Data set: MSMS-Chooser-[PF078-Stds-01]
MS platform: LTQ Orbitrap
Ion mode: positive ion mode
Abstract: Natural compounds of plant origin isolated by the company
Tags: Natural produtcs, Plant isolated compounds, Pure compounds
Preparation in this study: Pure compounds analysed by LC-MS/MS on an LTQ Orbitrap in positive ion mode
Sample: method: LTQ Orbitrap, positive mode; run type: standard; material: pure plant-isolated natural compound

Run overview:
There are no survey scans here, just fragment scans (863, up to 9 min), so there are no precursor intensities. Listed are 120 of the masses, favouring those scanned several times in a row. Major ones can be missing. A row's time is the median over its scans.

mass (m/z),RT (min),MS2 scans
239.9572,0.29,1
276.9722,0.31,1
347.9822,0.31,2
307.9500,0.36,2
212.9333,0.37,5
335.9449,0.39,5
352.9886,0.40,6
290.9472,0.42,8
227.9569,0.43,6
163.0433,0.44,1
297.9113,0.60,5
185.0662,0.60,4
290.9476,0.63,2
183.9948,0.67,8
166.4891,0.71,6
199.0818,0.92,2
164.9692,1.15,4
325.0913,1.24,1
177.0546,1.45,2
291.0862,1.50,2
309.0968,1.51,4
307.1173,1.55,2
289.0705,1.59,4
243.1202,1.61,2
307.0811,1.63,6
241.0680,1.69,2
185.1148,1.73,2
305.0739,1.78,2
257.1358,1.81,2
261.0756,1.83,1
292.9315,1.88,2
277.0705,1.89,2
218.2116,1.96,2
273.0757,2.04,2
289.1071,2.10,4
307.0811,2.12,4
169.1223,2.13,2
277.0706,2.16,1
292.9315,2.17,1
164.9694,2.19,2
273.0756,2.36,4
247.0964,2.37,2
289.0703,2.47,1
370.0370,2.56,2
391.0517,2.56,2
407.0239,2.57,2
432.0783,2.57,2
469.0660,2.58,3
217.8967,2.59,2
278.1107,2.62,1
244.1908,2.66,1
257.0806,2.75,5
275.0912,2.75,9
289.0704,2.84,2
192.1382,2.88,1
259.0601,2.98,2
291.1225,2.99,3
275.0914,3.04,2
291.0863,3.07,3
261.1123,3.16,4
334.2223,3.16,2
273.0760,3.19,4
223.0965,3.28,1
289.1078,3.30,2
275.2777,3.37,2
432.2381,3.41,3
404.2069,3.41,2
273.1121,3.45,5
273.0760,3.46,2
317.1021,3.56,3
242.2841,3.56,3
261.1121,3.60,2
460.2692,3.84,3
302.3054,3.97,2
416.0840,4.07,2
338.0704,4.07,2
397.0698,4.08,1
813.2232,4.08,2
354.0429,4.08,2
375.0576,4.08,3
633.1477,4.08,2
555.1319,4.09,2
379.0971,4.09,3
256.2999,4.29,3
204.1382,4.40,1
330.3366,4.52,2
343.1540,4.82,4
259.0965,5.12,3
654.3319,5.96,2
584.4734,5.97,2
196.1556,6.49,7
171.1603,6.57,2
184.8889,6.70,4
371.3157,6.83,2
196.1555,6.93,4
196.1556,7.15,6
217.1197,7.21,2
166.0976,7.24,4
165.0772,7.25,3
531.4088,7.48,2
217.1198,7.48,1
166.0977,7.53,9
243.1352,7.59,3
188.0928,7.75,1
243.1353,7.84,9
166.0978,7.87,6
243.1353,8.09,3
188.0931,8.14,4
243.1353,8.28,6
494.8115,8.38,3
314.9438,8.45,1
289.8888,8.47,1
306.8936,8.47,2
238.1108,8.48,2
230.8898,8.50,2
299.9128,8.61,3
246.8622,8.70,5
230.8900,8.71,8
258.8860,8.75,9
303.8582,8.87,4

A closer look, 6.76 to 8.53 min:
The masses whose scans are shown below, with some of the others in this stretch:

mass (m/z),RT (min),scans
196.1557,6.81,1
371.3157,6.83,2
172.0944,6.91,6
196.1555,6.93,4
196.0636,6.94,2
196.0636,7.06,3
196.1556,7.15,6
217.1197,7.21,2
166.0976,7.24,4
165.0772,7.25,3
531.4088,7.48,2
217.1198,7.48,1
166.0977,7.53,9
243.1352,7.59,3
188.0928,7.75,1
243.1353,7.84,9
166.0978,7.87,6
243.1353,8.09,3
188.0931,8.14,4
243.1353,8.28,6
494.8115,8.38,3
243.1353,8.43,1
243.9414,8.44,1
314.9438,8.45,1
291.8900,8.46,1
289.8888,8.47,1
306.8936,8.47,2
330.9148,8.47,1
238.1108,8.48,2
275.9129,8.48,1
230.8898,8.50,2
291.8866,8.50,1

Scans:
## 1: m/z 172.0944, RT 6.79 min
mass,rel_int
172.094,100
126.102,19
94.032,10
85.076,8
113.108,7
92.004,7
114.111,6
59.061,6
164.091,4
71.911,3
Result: Low-mass fragments fit 126.102 C6H12N3+.

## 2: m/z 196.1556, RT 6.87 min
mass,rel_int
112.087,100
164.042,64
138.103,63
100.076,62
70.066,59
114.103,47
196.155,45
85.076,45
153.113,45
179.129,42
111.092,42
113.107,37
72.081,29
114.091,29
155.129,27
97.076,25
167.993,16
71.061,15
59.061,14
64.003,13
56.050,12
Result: Composition C9H18N5+; not identified further.
Peak formulas, by exact mass:
  56.050 C3H6N+ (C6H12N4 lost)
  59.061 C2H7N2+ (C7H11N3 lost)
  70.066 C4H8N+ (C5H10N4 lost)
  71.061 C3H7N2+ (C6H11N3 lost)
  72.081 C4H10N+ (C5H8N4 lost)
  85.076 C4H9N2+ (C5H9N3 lost)
  97.076 C5H9N2+ (C4H9N3 lost)
  111.092 C6H11N2+ (C3H7N3 lost)
  112.087 C5H10N3+ (C4H8N2 lost)
  113.107 C6H13N2+ (C3H5N3 lost)
  114.103 C5H12N3+ (C4H6N2 lost)
  138.103 C7H12N3+ (C2H6N2 lost)
  153.113 C7H13N4+ (C2H5N lost)
  155.129 C7H15N4+ (C2H3N lost)
  179.129 C9H15N4+ (NH3 lost)
  196.155 C9H18N5+ precursor

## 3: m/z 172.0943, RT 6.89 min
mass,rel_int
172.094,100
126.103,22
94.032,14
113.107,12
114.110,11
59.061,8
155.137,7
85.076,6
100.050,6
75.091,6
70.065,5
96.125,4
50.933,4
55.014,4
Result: Low-mass fragments fit 100.050 C3H6N3O+.

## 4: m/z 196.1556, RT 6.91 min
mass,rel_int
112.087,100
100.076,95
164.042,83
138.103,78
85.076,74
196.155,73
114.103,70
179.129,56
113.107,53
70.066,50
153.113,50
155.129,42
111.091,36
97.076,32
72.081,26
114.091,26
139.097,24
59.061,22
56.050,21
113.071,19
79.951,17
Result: Composition C9H18N5+; not identified further.
Peak formulas, by exact mass:
  56.050 C3H6N+ (C6H12N4 lost)
  59.061 C2H7N2+ (C7H11N3 lost)
  70.066 C4H8N+ (C5H10N4 lost)
  72.081 C4H10N+ (C5H8N4 lost)
  85.076 C4H9N2+ (C5H9N3 lost)
  97.076 C5H9N2+ (C4H9N3 lost)
  111.091 C6H11N2+ (C3H7N3 lost)
  112.087 C5H10N3+ (C4H8N2 lost)
  113.107 C6H13N2+ (C3H5N3 lost)
  114.103 C5H12N3+ (C4H6N2 lost)
  138.103 C7H12N3+ (C2H6N2 lost)
  139.097 C6H11N4+ (C3H7N lost)
  153.113 C7H13N4+ (C2H5N lost)
  155.129 C7H15N4+ (C2H3N lost)
  179.129 C9H15N4+ (NH3 lost)
  196.155 C9H18N5+ precursor

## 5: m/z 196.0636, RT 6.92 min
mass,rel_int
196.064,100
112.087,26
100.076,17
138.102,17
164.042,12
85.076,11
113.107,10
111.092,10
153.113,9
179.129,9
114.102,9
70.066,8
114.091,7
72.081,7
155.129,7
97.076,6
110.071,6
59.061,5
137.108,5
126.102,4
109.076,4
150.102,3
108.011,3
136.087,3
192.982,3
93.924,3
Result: Ion formula probably C6H14NO4S+.

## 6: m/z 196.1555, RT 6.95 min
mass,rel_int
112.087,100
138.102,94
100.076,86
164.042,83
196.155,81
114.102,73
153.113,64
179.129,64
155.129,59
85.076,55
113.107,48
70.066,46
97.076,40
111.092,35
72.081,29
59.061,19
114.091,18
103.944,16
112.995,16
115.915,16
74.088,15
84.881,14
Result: Composition C9H18N5+; not identified further.
Peak formulas, by exact mass:
  59.061 C2H7N2+ (C7H11N3 lost)
  70.066 C4H8N+ (C5H10N4 lost)
  72.081 C4H10N+ (C5H8N4 lost)
  85.076 C4H9N2+ (C5H9N3 lost)
  97.076 C5H9N2+ (C4H9N3 lost)
  111.092 C6H11N2+ (C3H7N3 lost)
  112.087 C5H10N3+ (C4H8N2 lost)
  113.107 C6H13N2+ (C3H5N3 lost)
  114.102 C5H12N3+ (C4H6N2 lost)
  138.102 C7H12N3+ (C2H6N2 lost)
  153.113 C7H13N4+ (C2H5N lost)
  155.129 C7H15N4+ (C2H3N lost)
  179.129 C9H15N4+ (NH3 lost)
  196.155 C9H18N5+ precursor

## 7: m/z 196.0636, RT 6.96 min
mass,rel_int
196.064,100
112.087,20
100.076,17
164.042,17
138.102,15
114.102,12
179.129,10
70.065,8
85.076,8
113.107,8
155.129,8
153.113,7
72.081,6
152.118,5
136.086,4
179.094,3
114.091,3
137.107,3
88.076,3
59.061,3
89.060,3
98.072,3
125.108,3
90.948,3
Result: Ion formula probably C6H14NO4S+.

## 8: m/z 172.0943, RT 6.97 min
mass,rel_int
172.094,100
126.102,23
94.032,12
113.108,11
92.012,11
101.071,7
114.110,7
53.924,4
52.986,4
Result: Low-mass fragments fit 101.071 C4H9N2O+.

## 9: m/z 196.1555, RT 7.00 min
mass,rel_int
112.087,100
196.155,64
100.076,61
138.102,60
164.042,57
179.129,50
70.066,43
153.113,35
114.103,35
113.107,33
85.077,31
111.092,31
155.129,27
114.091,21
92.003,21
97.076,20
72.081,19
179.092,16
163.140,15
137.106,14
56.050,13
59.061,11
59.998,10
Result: Composition C9H18N5+; not identified further.
Peak formulas, by exact mass:
  56.050 C3H6N+ (C6H12N4 lost)
  59.061 C2H7N2+ (C7H11N3 lost)
  70.066 C4H8N+ (C5H10N4 lost)
  72.081 C4H10N+ (C5H8N4 lost)
  85.077 C4H9N2+ (C5H9N3 lost)
  97.076 C5H9N2+ (C4H9N3 lost)
  111.092 C6H11N2+ (C3H7N3 lost)
  112.087 C5H10N3+ (C4H8N2 lost)
  113.107 C6H13N2+ (C3H5N3 lost)
  114.103 C5H12N3+ (C4H6N2 lost)
  137.106 C8H13N2+ (CH5N3 lost)
  138.102 C7H12N3+ (C2H6N2 lost)
  153.113 C7H13N4+ (C2H5N lost)
  155.129 C7H15N4+ (C2H3N lost)
  179.129 C9H15N4+ (NH3 lost)
  196.155 C9H18N5+ precursor

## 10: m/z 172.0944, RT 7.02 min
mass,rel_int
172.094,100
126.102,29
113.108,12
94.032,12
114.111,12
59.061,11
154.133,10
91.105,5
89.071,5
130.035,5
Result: Unknown.

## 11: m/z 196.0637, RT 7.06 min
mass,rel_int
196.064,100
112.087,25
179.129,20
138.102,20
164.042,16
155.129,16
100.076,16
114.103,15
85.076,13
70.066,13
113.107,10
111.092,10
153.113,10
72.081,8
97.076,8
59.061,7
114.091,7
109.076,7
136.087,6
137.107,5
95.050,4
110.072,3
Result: Ion formula probably C6H14NO4S+.

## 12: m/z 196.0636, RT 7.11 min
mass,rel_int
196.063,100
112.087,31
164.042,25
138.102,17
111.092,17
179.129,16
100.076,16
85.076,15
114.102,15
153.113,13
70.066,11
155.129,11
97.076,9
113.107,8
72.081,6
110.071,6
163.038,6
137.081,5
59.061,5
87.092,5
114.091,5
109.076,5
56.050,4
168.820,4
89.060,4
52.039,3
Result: Ion formula probably C6H14NO4S+. Some main peaks are unassigned, so the spectrum may be mixed.

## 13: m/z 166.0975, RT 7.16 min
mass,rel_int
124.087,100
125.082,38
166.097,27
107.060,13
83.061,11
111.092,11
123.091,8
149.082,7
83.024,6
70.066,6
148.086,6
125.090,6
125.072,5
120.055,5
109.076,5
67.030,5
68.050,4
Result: Ion C8H12N3O+, likely [M+H]+ of C8H11N3O; structure open.
Peak formulas, by exact mass:
  67.030 C3H3N2+ (C5H9NO lost)
  68.050 C4H6N+ (C4H6N2O lost)
  70.066 C4H8N+ (C4H4N2O lost)
  83.024 C3H3N2O+ (C5H9N lost)
  83.061 C4H7N2+ (C4H5NO lost)
  107.060 C6H7N2+ (C2H5NO lost)
  109.076 C6H9N2+ (C2H3NO lost)
  111.092 C6H11N2+ (C2HNO lost)
  120.055 C6H6N3+ (C2H6O lost)
  123.091 C7H11N2+ (HNCO lost)
  124.087 C6H10N3+ (C2H2O lost)
  125.072 C6H9N2O+ (C2H3N lost)
  148.086 C8H10N3+ (H2O lost)
  166.097 C8H12N3O+ precursor
Chance of each structure for C8H11N3O [M+H]+:
  N-(2,5-dimethylpyrimidin-4-yl)acetamide, CC(=O)Nc1nc(C)ncc1C (in silico): 9%
  CC(=O)Nc1cnc(C)nc1C (in silico): 4%
  CC(=O)Nc1nc(C)cnc1C (in silico): 4%
  something else: 83%

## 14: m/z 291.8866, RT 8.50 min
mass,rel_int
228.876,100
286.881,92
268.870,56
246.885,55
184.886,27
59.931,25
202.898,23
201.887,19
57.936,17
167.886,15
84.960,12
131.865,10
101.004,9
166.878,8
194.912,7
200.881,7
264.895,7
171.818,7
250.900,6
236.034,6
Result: Likely inorganic or metal-containing ion.

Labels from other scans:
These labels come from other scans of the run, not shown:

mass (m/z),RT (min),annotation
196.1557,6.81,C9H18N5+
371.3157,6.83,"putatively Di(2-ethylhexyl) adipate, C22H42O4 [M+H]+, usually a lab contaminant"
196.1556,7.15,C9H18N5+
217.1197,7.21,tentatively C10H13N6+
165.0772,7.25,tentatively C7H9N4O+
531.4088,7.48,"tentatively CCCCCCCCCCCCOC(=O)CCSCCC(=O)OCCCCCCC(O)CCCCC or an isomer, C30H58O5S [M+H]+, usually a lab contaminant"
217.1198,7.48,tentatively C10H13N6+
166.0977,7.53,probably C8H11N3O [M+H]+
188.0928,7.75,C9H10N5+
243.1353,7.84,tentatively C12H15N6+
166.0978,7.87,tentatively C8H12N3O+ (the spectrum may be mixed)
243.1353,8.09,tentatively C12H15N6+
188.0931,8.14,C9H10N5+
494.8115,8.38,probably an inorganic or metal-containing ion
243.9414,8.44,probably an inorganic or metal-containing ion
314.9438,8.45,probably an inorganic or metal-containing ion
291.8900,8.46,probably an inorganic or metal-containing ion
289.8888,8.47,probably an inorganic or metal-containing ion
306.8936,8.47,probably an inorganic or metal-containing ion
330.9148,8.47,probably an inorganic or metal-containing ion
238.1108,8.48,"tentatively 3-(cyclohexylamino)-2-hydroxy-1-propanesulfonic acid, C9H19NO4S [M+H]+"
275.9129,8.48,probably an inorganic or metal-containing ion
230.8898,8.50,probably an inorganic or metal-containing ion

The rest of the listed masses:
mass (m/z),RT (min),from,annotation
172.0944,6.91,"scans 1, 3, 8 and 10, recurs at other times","not assigned (perhaps background, or a peak's tail)"
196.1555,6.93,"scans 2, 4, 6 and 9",C9H18N5+
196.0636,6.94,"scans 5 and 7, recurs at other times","tentatively C6H14NO4S+ (perhaps background, or a peak's tail)"
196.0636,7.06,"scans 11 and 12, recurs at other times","tentatively C6H14NO4S+ (perhaps background, or a peak's tail)"
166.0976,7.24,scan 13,probably C8H11N3O [M+H]+
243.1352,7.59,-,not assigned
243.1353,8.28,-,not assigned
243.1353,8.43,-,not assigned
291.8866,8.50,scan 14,probably an inorganic or metal-containing ion